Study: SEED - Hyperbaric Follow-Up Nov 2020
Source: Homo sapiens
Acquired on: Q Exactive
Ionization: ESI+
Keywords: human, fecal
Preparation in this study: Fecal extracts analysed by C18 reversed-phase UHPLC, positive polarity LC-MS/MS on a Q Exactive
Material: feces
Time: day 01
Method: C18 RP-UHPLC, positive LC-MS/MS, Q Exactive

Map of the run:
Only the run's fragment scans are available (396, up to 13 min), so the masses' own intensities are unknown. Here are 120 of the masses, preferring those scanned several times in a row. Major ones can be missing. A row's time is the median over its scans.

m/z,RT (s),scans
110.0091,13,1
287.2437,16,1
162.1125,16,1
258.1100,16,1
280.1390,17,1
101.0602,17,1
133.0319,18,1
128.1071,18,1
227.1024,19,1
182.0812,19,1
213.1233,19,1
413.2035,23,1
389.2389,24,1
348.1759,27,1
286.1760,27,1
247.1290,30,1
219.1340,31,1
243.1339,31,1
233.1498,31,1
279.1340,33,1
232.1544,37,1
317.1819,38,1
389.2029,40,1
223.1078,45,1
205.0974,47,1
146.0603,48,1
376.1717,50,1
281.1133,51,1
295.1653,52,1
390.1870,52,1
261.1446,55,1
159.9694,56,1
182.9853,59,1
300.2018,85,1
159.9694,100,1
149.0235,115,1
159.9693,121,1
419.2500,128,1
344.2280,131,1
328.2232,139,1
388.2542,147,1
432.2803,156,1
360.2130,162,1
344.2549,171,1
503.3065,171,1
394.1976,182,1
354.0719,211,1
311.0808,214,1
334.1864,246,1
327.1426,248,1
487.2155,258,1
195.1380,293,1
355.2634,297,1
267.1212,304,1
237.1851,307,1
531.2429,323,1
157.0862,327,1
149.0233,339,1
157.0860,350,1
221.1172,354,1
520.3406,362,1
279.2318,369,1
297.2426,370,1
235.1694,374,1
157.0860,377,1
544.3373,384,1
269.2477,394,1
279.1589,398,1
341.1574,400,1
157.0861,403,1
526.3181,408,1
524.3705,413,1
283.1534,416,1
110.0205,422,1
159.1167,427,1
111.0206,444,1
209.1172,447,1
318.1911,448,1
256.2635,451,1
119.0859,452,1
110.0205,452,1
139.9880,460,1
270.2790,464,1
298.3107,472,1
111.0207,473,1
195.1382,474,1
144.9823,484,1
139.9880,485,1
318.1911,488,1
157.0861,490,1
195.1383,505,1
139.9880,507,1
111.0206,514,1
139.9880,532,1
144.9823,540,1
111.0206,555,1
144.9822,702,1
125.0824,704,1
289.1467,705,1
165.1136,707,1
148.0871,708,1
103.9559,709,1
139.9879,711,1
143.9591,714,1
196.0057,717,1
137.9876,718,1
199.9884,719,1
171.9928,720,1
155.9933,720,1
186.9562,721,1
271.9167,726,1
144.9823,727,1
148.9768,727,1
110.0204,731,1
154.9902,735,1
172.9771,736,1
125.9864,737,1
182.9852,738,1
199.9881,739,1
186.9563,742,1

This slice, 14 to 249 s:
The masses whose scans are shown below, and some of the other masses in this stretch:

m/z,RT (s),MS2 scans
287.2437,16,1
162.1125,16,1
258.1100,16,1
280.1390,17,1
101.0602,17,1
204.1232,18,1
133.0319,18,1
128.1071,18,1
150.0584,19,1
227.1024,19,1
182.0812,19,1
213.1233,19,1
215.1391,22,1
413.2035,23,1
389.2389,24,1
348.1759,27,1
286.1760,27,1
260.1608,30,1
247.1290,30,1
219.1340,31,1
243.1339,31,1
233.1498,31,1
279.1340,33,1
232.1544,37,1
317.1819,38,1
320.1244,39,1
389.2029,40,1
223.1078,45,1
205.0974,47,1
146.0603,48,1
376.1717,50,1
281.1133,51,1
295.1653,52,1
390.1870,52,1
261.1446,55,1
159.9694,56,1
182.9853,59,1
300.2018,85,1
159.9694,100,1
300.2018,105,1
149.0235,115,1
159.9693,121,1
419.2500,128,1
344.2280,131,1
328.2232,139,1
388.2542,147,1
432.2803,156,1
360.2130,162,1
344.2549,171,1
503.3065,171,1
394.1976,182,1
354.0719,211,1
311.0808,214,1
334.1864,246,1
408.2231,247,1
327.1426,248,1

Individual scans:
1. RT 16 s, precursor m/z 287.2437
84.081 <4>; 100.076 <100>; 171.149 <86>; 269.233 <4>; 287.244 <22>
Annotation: Likely N1,N12-Diacetylspermine, CC(=O)NCCCNCCCCNCCCNC(C)=O (C14H30N4O2, [M+H]+). (p = 0.73).
Peaks: m/z 287.244 C14H31N4O2+ (precursor); m/z 171.149 C9H19N2O+ (piece *CCCCNCCCNC(C)=O); m/z 100.076 C5H10NO+ (piece *CCCNC(C)=O); m/z 84.081 C5H10N+
Structure candidates for C14H30N4O2 [M+H]+, most likely first: N1,N12-Diacetylspermine, CC(=O)NCCCNCCCCNCCCNC(C)=O, p=0.73; none of these, p=0.27

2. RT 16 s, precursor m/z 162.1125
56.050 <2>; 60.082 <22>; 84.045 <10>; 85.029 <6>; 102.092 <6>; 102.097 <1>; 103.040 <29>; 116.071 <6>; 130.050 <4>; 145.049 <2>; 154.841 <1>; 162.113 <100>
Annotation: The ion is C7H16NO3+. (p = 1.00). Likely class: Organonitrogen compounds.
Peaks: m/z 162.113 C7H16NO3+ (precursor); m/z 116.071 C5H10NO2+ (loss of C2H6O); m/z 103.040 C4H7O3+ (loss of C3H9N); m/z 102.092 C5H12NO+ (loss of C2H4O2); m/z 85.029 C4H5O2+; m/z 84.045 C4H6NO+; m/z 60.082 C3H10N+ (loss of C4H6O3); m/z 56.050 C3H6N+ (loss of C4H10O3)

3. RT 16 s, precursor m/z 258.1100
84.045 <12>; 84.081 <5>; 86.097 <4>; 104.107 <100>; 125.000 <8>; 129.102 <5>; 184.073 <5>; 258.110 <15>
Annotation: [M+H]+, C8H20NO6P, C[N+](C)(C)CCOP(=O)([O-])OCC(O)CO, Glycero-3-phosphocholine [level 2].
Peaks: m/z 258.110 C8H21NO6P+ (precursor); m/z 184.073 C5H15NO4P+ (loss of C3H6O2); m/z 125.000 C2H6O4P+ (loss of C6H15NO2); m/z 104.107 C5H14NO+ (loss of C3H7O5P); m/z 86.097 C5H12N+ (loss of C3H9O6P)

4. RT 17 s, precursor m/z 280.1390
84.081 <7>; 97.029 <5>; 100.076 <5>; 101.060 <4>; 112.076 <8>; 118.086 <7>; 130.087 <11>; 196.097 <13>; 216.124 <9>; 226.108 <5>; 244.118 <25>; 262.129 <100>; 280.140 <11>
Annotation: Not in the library, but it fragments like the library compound (CC(CO)NC(C=O)C(O)C(O)C(O)CO) offset by +42.0106 = +C2H2O. 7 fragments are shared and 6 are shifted. That gives C11H21NO7 ([M+H]+). The formula is firmer than the structure.
Peaks: m/z 280.140 C11H22NO7+ (precursor); m/z 262.129 C11H20NO6+ (loss of H2O); m/z 244.118 C11H18NO5+ (loss of 2 H2O); m/z 226.108 C11H16NO4+ (loss of 3 H2O); m/z 216.124 C10H18NO4+ (loss of CH2O2 + H2O); m/z 196.097 C10H14NO3+; m/z 130.087 C6H12NO2+ (loss of C5H10O5); m/z 118.086 C5H12NO2+ (loss of C6H10O5); m/z 112.076 C6H10NO+ (loss of C5H12O6); m/z 100.076 C5H10NO+ (loss of C6H12O6); m/z 97.029 C5H5O2+; m/z 84.081 C5H10N+ (loss of C6H12O7)

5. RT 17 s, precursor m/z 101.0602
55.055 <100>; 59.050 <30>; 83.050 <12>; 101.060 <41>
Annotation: Likely formula C5H8O2 ([M+H]+, ion C5H9O2+). (p = 0.99).
Peaks: m/z 101.060 C5H9O2+ (precursor); m/z 83.050 C5H7O+ (loss of H2O); m/z 59.050 C3H7O+ (loss of C2H2O); m/z 55.055 C4H7+ (loss of CH2O2)
Structure candidates for C5H8O2 [M+H]+, most likely first: 5-valerolactone, O=C1CCCCO1, p=0.44; Gamma-Valerolactone, CC1CCC(=O)O1, p=0.05; none of these, p=0.51

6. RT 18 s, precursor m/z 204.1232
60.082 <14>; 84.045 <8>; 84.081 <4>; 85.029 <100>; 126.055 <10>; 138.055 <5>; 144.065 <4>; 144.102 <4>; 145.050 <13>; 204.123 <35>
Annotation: [M]+ of C9H18NO4; a weak lead is Acetylcarnitine, CC(=O)OC(CC(=O)O)C[N+](C)(C)C or something close to it. (p = 0.58). Likely class: Fatty Acyls.
Peaks: m/z 204.123 C9H18NO4+ (precursor); m/z 145.050 C6H9O4+ (loss of C3H9N); m/z 144.102 C7H14NO2+ (loss of C2H4O2); m/z 144.065 C6H10NO3+ (loss of C3H8O); m/z 138.055 C7H8NO2+; m/z 126.055 C6H8NO2+; m/z 85.029 C4H5O2+ (loss of C5H13NO2); m/z 84.081 C5H10N+ (loss of C4H8O4); m/z 84.045 C4H6NO+ (loss of C5H12O3); m/z 60.082 C3H10N+ (loss of C6H8O4)

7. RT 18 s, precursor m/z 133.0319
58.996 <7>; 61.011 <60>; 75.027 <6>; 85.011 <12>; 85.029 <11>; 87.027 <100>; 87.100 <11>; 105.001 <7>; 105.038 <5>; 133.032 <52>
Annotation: Likely formula C5H8O2S ([M+H]+, ion C5H9O2S+). (p = 0.93).
Peaks: m/z 133.032 C5H9O2S+ (precursor); m/z 105.038 C4H9OS+ (loss of CO); m/z 105.001 C3H5O2S+ (loss of C2H4); m/z 87.027 C4H7S+ (loss of CH2O2); m/z 85.029 C4H5O2+ (loss of CH4S); m/z 85.011 C4H5S+ (loss of CH4O2); m/z 75.027 C3H7S+ (loss of C2H2O2); m/z 61.011 C2H5S+ (loss of C3H4O2); m/z 58.996 C2H3S+ (loss of C3H6O2)
Structure candidates for C5H8O2S [M+H]+, most likely first: 3-methylsulfanyloxolan-2-one, CSC1CCOC1=O, p=0.42; none of these, p=0.58

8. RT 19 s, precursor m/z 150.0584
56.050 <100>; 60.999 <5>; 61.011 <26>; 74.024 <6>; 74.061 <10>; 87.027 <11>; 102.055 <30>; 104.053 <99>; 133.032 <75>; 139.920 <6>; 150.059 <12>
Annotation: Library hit: Methionine; C5H11NO2S; [M+H]+; C(CC(N)C(=O)O)SC.
Peaks: m/z 150.059 C5H12NO2S+ (precursor); m/z 133.032 C5H9O2S+ (loss of NH3); m/z 104.053 C4H10NS+ (loss of CH2O2); m/z 102.055 C4H8NO2+ (loss of CH4S); m/z 87.027 C4H7S+ (loss of CH5NO2); m/z 74.061 C3H8NO+ (loss of C2H4OS); m/z 74.024 C2H4NO2+ (loss of C3H8S); m/z 61.011 C2H5S+ (loss of C3H7NO2); m/z 56.050 C3H6N+ (loss of C2H6O2S)

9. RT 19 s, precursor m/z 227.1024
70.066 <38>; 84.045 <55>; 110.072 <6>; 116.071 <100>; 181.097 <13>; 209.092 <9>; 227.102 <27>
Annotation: [M+H]+ of PyroGlu-Pro (C10H14N2O4); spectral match. O=C1CCC(C(=O)N2CCCC2C(=O)O)N1.
Peaks: m/z 227.102 C10H15N2O4+ (precursor); m/z 209.092 C10H13N2O3+ (loss of H2O); m/z 181.097 C9H13N2O2+ (loss of CH2O2); m/z 116.071 C5H10NO2+ (loss of C5H5NO2); m/z 84.045 C4H6NO+ (piece *C1CCC(=O)N1); m/z 70.066 C4H8N+ pyrrolinium (proline/pyrrolidine immonium)

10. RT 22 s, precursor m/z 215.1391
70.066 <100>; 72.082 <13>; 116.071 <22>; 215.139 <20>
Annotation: Likely formula C10H18N2O3 ([M+H]+, ion C10H19N2O3+). (p = 1.00).
Peaks: m/z 215.139 C10H19N2O3+ (precursor); m/z 116.071 C5H10NO2+ (loss of C5H9NO); m/z 72.082 C4H10N+ (loss of C6H9NO3); m/z 70.066 C4H8N+ (loss of C6H11NO3)

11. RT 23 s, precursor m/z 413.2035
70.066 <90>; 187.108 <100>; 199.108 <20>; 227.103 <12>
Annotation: Likely formula C18H28N4O7 ([M+H]+, ion C18H29N4O7+). (p = 0.99).
Peaks: m/z 227.103 C10H15N2O4+ (loss of C8H14N2O3); m/z 199.108 C9H15N2O3+; m/z 187.108 C8H15N2O3+; m/z 70.066 C4H8N+
Structure candidates for C18H28N4O7 [M+H]+, most likely first: CC(NC(=O)C1CCCN1C(=O)C(CCC(=O)O)NC(=O)C1CCCN1)C(=O)O (in silico), p=0.14; none of these, p=0.86

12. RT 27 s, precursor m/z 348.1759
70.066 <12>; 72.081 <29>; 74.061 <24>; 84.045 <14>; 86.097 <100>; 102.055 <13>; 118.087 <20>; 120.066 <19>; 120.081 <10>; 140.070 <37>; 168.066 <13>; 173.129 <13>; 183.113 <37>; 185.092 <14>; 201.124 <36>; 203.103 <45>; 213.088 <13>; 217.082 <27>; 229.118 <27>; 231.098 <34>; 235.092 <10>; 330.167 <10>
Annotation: Likely formula C14H25N3O7 ([M+H]+, ion C14H26N3O7+). (p = 0.96).
Peaks: m/z 330.167 C14H24N3O6+ (loss of H2O); m/z 231.098 C9H15N2O5+ (loss of C5H11NO2); m/z 229.118 C10H17N2O4+ (loss of C4H9NO3); m/z 217.082 C8H13N2O5+ (loss of C6H13NO2); m/z 213.088 C9H13N2O4+ (loss of C5H13NO3); m/z 203.103 C8H15N2O4+ (loss of C6H11NO3); m/z 201.124 C9H17N2O3+ (loss of C5H9NO4); m/z 185.092 C8H13N2O3+ (loss of C6H13NO4); m/z 183.113 C9H15N2O2+ (loss of C5H11NO5); m/z 173.129 C8H17N2O2+ (loss of C6H9NO5); m/z 168.066 C8H10NO3+ (loss of C6H16N2O4); m/z 140.070 C7H10NO2+; m/z 120.081 C8H10N+; m/z 120.066 C4H10NO3+; m/z 118.087 C5H12NO2+; m/z 102.055 C4H8NO2+; m/z 86.097 C5H12N+; m/z 84.045 C4H6NO+; m/z 74.061 C3H8NO+; m/z 72.081 C4H10N+; m/z 70.066 C4H8N+
Structure candidates for C14H25N3O7 [M+H]+, most likely first: Leu-Ser-Glu, CC(C)CC(N)C(=O)NC(CO)C(=O)NC(CCC(=O)O)C(=O)O, p=0.14; none of these, p=0.86

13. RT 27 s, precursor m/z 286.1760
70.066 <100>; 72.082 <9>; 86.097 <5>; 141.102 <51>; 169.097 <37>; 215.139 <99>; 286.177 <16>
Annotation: [M+H]+ of C13H23N3O4; a weak lead is Ala-Pro-Val, CC(N)C(=O)N1CCCC1C(=O)NC(C(=O)O)C(C)C or something close to it. (p = 0.66).
Peaks: m/z 286.177 C13H24N3O4+ (precursor); m/z 215.139 C10H19N2O3+ (loss of C3H5NO); m/z 169.097 C8H13N2O2+ (loss of C5H11NO2); m/z 141.102 C7H13N2O+ (loss of C6H11NO3); m/z 86.097 C5H12N+; m/z 72.082 C4H10N+; m/z 70.066 C4H8N+

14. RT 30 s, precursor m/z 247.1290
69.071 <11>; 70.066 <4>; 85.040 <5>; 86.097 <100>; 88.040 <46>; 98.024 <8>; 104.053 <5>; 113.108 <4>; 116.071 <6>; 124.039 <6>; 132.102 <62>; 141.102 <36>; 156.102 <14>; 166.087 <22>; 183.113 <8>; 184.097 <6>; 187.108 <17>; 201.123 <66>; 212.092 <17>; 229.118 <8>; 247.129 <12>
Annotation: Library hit: aspartylleucine; C10H18N2O5; [M+H]+; CC(C)CC(NC(=O)C(N)CC(=O)O)C(=O)O. Regioisomers cannot be ruled out by MS2.
Peaks: m/z 247.129 C10H19N2O5+ (precursor); m/z 229.118 C10H17N2O4+ (loss of H2O); m/z 212.092 C10H14NO4+ (loss of H2O + NH3); m/z 201.123 C9H17N2O3+ (loss of CH2O2); m/z 187.108 C8H15N2O3+ (loss of C2H4O2); m/z 184.097 C9H14NO3+ (loss of CH5NO2); m/z 183.113 C9H15N2O2+ (loss of CH2O2 + H2O); m/z 166.087 C9H12NO2+; m/z 156.102 C8H14NO2+ (loss of C2H5NO3); m/z 141.102 C7H13N2O+ (loss of C3H6O4); m/z 132.102 C6H14NO2+ (loss of C4H5NO3); m/z 124.039 C6H6NO2+; m/z 116.071 C5H10NO2+ (loss of C5H9NO3); m/z 113.108 C6H13N2+ (loss of C4H6O5); m/z 98.024 C4H4NO2+ (loss of C6H15NO3); m/z 88.040 C3H6NO2+ (loss of C7H13NO3); m/z 86.097 C5H12N+ (loss of C5H7NO5); m/z 85.040 C3H5N2O+ (loss of C7H14O4); m/z 70.066 C4H8N+ (loss of C6H11NO5); m/z 69.071 C5H9+ (loss of C5H10N2O5)

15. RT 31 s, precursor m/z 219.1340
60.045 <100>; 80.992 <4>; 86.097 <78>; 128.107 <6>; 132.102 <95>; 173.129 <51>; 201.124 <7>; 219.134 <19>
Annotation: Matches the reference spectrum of Serylleucine. Formula C9H18N2O4, ion [M+H]+, structure CC(C)CC(NC(=O)C(N)CO)C(=O)O. No standard was run, so an isomer is possible.
Peaks: m/z 219.134 C9H19N2O4+ (precursor); m/z 201.124 C9H17N2O3+ (loss of H2O); m/z 173.129 C8H17N2O2+ (loss of CH2O2); m/z 132.102 C6H14NO2+ (loss of C3H5NO2); m/z 128.107 C7H14NO+ (loss of C2H5NO3); m/z 86.097 C5H12N+ (loss of C4H7NO4); m/z 60.045 C2H6NO+ (loss of C7H13NO3)

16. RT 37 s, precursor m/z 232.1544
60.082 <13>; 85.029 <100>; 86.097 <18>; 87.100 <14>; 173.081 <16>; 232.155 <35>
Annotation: Fragments are those of a acylcarnitine. Mass fits CAR 4:0, C11H21NO4, as [M+H]+.
Peaks: m/z 232.155 C11H22NO4+ (precursor); m/z 173.081 C8H13O4+ (loss of C3H9N); m/z 86.097 C5H12N+ (loss of C6H10O4); m/z 85.029 C4H5O2+ (loss of C7H17NO2); m/z 60.082 C3H10N+ (loss of C8H12O4)

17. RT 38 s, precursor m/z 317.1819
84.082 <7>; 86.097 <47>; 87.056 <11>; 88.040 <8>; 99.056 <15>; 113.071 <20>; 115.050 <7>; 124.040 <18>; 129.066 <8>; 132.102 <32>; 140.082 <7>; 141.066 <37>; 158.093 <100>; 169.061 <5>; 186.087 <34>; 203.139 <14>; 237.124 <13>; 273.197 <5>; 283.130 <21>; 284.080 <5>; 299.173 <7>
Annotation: Likely formula C13H24N4O5 ([M+H]+, ion C13H25N4O5+). (p = 0.99).
Peaks: m/z 299.173 C13H23N4O4+ (loss of H2O); m/z 237.124 C12H17N2O3+; m/z 203.139 C9H19N2O3+ (loss of C4H6N2O2); m/z 186.087 C7H12N3O3+ (loss of C6H13NO2); m/z 169.061 C7H9N2O3+ (loss of C6H16N2O2); m/z 158.093 C6H12N3O2+ (loss of C7H13NO3); m/z 141.066 C6H9N2O2+ (loss of C7H16N2O3); m/z 140.082 C6H10N3O+ (loss of C7H15NO4); m/z 132.102 C6H14NO2+ (loss of C7H11N3O3); m/z 129.066 C5H9N2O2+ (loss of C8H16N2O3); m/z 124.040 C6H6NO2+ (loss of C7H19N3O3); m/z 115.050 C4H7N2O2+; m/z 113.071 C5H9N2O+; m/z 99.056 C4H7N2O+; m/z 88.040 C3H6NO2+; m/z 87.056 C3H7N2O+; m/z 86.097 C5H12N+; m/z 84.082 C5H10N+
Structure candidates for C13H24N4O5 [M+H]+, most likely first: Asn-Ala-Leu, CC(C)CC(NC(=O)C(C)NC(=O)C(N)CC(N)=O)C(=O)O, p=0.19; Asn-Ala-Ile, CCC(C)C(NC(=O)C(C)NC(=O)C(N)CC(N)=O)C(=O)O, p=0.11; none of these, p=0.70

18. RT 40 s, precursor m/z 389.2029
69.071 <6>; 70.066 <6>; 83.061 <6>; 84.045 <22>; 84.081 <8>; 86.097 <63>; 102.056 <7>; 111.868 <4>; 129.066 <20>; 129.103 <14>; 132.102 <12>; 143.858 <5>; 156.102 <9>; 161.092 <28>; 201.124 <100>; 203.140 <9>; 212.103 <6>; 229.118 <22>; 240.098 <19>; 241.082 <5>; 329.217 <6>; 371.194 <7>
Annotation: Likely formula C16H28N4O7 ([M+H]+, ion C16H29N4O7+). (p = 0.96). Likely class: Polypeptides.
Peaks: m/z 371.194 C16H27N4O6+ (loss of H2O); m/z 241.082 C10H13N2O5+ (loss of C6H16N2O2); m/z 240.098 C10H14N3O4+ (loss of C6H15NO3); m/z 229.118 C10H17N2O4+ (loss of C6H12N2O3); m/z 212.103 C9H14N3O3+ (loss of C7H15NO4); m/z 201.124 C9H17N2O3+ (loss of C7H12N2O4); m/z 161.092 C6H13N2O3+; m/z 156.102 C8H14NO2+; m/z 132.102 C6H14NO2+; m/z 129.103 C6H13N2O+; m/z 129.066 C5H9N2O2+; m/z 102.056 C4H8NO2+; m/z 86.097 C5H12N+; m/z 84.081 C5H10N+; m/z 84.045 C4H6NO+; m/z 83.061 C4H7N2+; m/z 70.066 C4H8N+; m/z 69.071 C5H9+
Structure candidates for C16H28N4O7 [M+H]+, most likely first: CCC(C)C(NC(=O)C(N)CC(=O)O)C(=O)NC(C)C(=O)NC(C)C(=O)O (in silico), p=0.11; none of these, p=0.89

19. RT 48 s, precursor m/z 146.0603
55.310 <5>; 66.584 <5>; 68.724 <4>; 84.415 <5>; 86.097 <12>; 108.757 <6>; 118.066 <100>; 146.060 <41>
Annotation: The ion is C9H8NO+. This scan alone may not settle the call. (p = 0.95).
Peaks: m/z 146.060 C9H8NO+ (precursor); m/z 118.066 C8H8N+ (loss of CO)

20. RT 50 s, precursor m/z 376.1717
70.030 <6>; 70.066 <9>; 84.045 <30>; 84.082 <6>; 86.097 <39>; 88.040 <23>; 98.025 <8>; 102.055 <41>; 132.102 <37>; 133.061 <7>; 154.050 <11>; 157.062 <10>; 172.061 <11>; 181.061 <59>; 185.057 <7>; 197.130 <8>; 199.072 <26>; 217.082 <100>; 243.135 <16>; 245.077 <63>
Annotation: Likely formula C15H25N3O8 ([M+H]+, ion C15H26N3O8+). (p = 0.99).
Peaks: m/z 245.077 C9H13N2O6+ (loss of C6H13NO2); m/z 243.135 C11H19N2O4+ (loss of C4H7NO4); m/z 217.082 C8H13N2O5+ (loss of C7H13NO3); m/z 199.072 C8H11N2O4+ (loss of C7H15NO4); m/z 197.130 C10H17N2O2+ (loss of C5H9NO6); m/z 181.061 C8H9N2O3+ (loss of C7H17NO5); m/z 172.061 C7H10NO4+; m/z 157.062 C6H9N2O3+; m/z 154.050 C7H8NO3+; m/z 133.061 C4H9N2O3+; m/z 132.102 C6H14NO2+; m/z 102.055 C4H8NO2+; m/z 98.025 C4H4NO2+; m/z 88.040 C3H6NO2+; m/z 86.097 C5H12N+; m/z 84.045 C4H6NO+; m/z 70.066 C4H8N+; m/z 70.030 C3H4NO+
Structure candidates for C15H25N3O8 [M+H]+, most likely first: Asp-Glu-Leu, CC(C)CC(NC(=O)C(CCC(=O)O)NC(=O)C(N)CC(=O)O)C(=O)O, p=0.10; Asp-Glu-Ile, CCC(C)C(NC(=O)C(CCC(=O)O)NC(=O)C(N)CC(=O)O)C(=O)O, p=0.07; Glu-Asp-Ile, CCC(C)C(NC(=O)C(CC(=O)O)NC(=O)C(N)CCC(=O)O)C(=O)O, p=0.04; none of these, p=0.79

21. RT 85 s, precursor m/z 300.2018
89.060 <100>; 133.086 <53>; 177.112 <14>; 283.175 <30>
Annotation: C12H26O7, seen as [M+NH4]+; assigned to Hexaethylene glycol, OCCOCCOCCOCCOCCOCCO. (p = 0.94).
Peaks: m/z 283.175 C12H27O7+ (loss of NH3); m/z 133.086 C6H13O3+ (piece *CCOCCOCCO); m/z 89.060 C4H9O2+ (piece *CCOCCO)
Structure candidates for C12H26O7 [M+NH4]+, most likely first: Hexaethylene glycol, OCCOCCOCCOCCOCCOCCO, p=0.94; none of these, p=0.06

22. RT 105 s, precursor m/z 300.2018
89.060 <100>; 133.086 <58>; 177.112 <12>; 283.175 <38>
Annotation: C12H26O7, seen as [M+NH4]+; assigned to Hexaethylene glycol, OCCOCCOCCOCCOCCOCCO. (p = 0.94).
Peaks: m/z 283.175 C12H27O7+ (loss of NH3); m/z 133.086 C6H13O3+ (piece *CCOCCOCCO); m/z 89.060 C4H9O2+ (piece *CCOCCO)
Structure candidates for C12H26O7 [M+NH4]+, most likely first: Hexaethylene glycol, OCCOCCOCCOCCOCCOCCO, p=0.94; none of these, p=0.06

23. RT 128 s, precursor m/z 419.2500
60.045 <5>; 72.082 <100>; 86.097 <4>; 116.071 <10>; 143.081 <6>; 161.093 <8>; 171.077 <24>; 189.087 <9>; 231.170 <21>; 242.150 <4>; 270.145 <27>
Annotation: Likely formula C18H34N4O7 ([M+H]+, ion C18H35N4O7+). (p = 0.98).
Peaks: m/z 270.145 C12H20N3O4+ (loss of C6H15NO3); m/z 242.150 C11H20N3O3+ (loss of C7H15NO4); m/z 231.170 C11H23N2O3+ (loss of C7H12N2O4); m/z 189.087 C7H13N2O4+; m/z 171.077 C7H11N2O3+; m/z 161.093 C6H13N2O3+; m/z 143.081 C6H11N2O2+; m/z 116.071 C5H10NO2+; m/z 86.097 C5H12N+; m/z 72.082 C4H10N+; m/z 60.045 C2H6NO+
Structure candidates for C18H34N4O7 [M+H]+, most likely first: CC(C)CC(NC(=O)C(NC(=O)C(NC(=O)C(N)CO)C(C)O)C(C)C)C(=O)O, p=0.22; CCC(C)C(NC(=O)C(NC(=O)C(NC(=O)C(N)CO)C(C)O)C(C)C)C(=O)O (in silico), p=0.03; none of these, p=0.75

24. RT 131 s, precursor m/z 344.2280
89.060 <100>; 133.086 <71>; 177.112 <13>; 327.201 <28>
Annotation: C14H30O8, seen as [M+NH4]+; assigned to heptaethylene glycol, OCCOCCOCCOCCOCCOCCOCCO. (p = 0.96).
Peaks: m/z 177.112 C8H17O4+ (piece *CCOCCOCCOCCO); m/z 133.086 C6H13O3+ (piece *CCOCCOCCO); m/z 89.060 C4H9O2+ (piece *CCOCCO)
Structure candidates for C14H30O8 [M+NH4]+, most likely first: heptaethylene glycol, OCCOCCOCCOCCOCCOCCOCCO, p=0.96; none of these, p=0.04

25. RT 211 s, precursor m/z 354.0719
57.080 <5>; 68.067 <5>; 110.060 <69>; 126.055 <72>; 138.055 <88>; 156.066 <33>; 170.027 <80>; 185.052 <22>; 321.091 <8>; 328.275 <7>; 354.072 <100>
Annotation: Level 3: C15H13F2N3O3S | [M+H]+ | 4'-O-Demethyl pantoprazole sulfide or isomer | COc1c(CSc2nc3ccc(OC(F)F)cc3[nH]2)[nH]ccc1=O.
Peaks: m/z 354.072 C15H14F2N3O3S+ (precursor); m/z 170.027 C7H8NO2S+ (loss of C8H6F2N2O); m/z 138.055 C7H8NO2+; m/z 126.055 C6H8NO2+; m/z 110.060 C6H8NO+

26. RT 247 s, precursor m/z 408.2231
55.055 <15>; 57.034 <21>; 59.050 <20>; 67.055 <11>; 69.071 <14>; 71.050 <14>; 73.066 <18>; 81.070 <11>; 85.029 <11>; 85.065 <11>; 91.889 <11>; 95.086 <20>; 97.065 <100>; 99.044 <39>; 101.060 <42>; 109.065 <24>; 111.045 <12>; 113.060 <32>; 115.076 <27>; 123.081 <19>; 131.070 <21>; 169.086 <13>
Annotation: Likely formula C18H30O9 ([M+NH4]+, ion C18H34NO9+). (p = 0.98).
Peaks: m/z 169.086 C9H13O3+; m/z 131.070 C6H11O3+; m/z 123.081 C8H11O+; m/z 115.076 C6H11O2+; m/z 113.060 C6H9O2+; m/z 111.045 C6H7O2+; m/z 109.065 C7H9O+; m/z 101.060 C5H9O2+; m/z 99.044 C5H7O2+; m/z 97.065 C6H9O+; m/z 95.086 C7H11+; m/z 85.065 C5H9O+; m/z 85.029 C4H5O2+; m/z 81.070 C6H9+; m/z 73.066 C4H9O+; m/z 71.050 C4H7O+; m/z 69.071 C5H9+; m/z 67.055 C5H7+; m/z 59.050 C3H7O+; m/z 57.034 C3H5O+; m/z 55.055 C4H7+

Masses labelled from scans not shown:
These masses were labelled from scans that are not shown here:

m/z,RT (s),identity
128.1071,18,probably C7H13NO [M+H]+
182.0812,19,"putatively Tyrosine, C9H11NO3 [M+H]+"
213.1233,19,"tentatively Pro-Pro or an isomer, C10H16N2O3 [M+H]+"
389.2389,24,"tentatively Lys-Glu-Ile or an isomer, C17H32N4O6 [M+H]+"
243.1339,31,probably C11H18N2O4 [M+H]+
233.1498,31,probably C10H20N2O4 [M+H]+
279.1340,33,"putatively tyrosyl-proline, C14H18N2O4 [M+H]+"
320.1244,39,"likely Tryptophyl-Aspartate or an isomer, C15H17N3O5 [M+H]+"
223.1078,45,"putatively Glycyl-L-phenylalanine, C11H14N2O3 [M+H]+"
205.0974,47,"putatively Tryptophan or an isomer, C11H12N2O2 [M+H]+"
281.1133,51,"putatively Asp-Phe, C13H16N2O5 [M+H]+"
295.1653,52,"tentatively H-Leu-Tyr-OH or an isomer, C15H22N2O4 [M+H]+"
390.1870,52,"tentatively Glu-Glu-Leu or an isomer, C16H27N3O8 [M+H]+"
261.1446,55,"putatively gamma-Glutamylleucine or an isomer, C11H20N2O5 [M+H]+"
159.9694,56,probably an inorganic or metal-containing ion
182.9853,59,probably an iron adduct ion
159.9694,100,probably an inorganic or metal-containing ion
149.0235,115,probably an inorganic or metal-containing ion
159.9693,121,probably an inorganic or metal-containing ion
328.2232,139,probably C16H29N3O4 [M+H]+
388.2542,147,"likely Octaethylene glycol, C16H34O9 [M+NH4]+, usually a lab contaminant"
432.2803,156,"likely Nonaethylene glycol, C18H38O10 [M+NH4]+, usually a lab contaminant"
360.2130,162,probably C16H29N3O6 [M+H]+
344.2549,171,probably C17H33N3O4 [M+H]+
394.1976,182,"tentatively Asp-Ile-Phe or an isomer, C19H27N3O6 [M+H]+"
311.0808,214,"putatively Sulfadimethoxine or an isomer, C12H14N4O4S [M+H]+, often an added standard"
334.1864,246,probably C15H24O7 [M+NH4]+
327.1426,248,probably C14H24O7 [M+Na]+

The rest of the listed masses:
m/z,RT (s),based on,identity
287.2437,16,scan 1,"likely N1,N12-Diacetylspermine, C14H30N4O2 [M+H]+"
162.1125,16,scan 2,C7H16NO3+
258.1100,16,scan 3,"putatively Glycero-3-phosphocholine, C8H20NO6P [M+H]+"
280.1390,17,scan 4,probably C11H21NO7 [M+H]+
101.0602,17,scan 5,probably C5H8O2 [M+H]+
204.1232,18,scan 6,"tentatively Acetylcarnitine or an isomer, C9H18NO4 [M]+"
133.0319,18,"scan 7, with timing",probably [M+H-NH3]+ of the molecule that gives 150.0584 (putatively Methionine)
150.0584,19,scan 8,"putatively Methionine, C5H11NO2S [M+H]+"
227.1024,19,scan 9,"putatively PyroGlu-Pro, C10H14N2O4 [M+H]+"
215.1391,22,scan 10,probably C10H18N2O3 [M+H]+
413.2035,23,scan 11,probably C18H28N4O7 [M+H]+
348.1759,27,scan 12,probably C14H25N3O7 [M+H]+
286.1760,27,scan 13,"tentatively Ala-Pro-Val or an isomer, C13H23N3O4 [M+H]+"
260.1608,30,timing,probably [M+NH4]+ of the molecule that gives 243.1339 (C11H18N2O4)
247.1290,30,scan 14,"putatively aspartylleucine or an isomer, C10H18N2O5 [M+H]+"
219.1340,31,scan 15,"putatively Serylleucine or an isomer, C9H18N2O4 [M+H]+"
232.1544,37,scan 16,"CAR 4:0, C11H21NO4 [M+H]+"
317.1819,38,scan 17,probably C13H24N4O5 [M+H]+
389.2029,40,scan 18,probably C16H28N4O7 [M+H]+
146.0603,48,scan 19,probably C9H8NO+
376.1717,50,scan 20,probably C15H25N3O8 [M+H]+
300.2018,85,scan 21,"Hexaethylene glycol, C12H26O7 [M+NH4]+, usually a lab contaminant"
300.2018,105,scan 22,"Hexaethylene glycol, C12H26O7 [M+NH4]+, usually a lab contaminant"
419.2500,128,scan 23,probably C18H34N4O7 [M+H]+
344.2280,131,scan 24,"heptaethylene glycol, C14H30O8 [M+NH4]+, usually a lab contaminant"
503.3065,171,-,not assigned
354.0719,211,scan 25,"tentatively 4'-O-Demethyl pantoprazole sulfide or an isomer, C15H13F2N3O3S [M+H]+"
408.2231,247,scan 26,probably C18H30O9 [M+NH4]+

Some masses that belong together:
- At 19 s, 2 masses probably come from one molecule, putatively Methionine (C5H11NO2S): 150.0584 [M+H]+ and 133.0319 [M+H-NH3]+.
- At 31 s, 2 masses probably come from one molecule, C11H18N2O4: 243.1339 [M+H]+ and 260.1608 [M+NH4]+.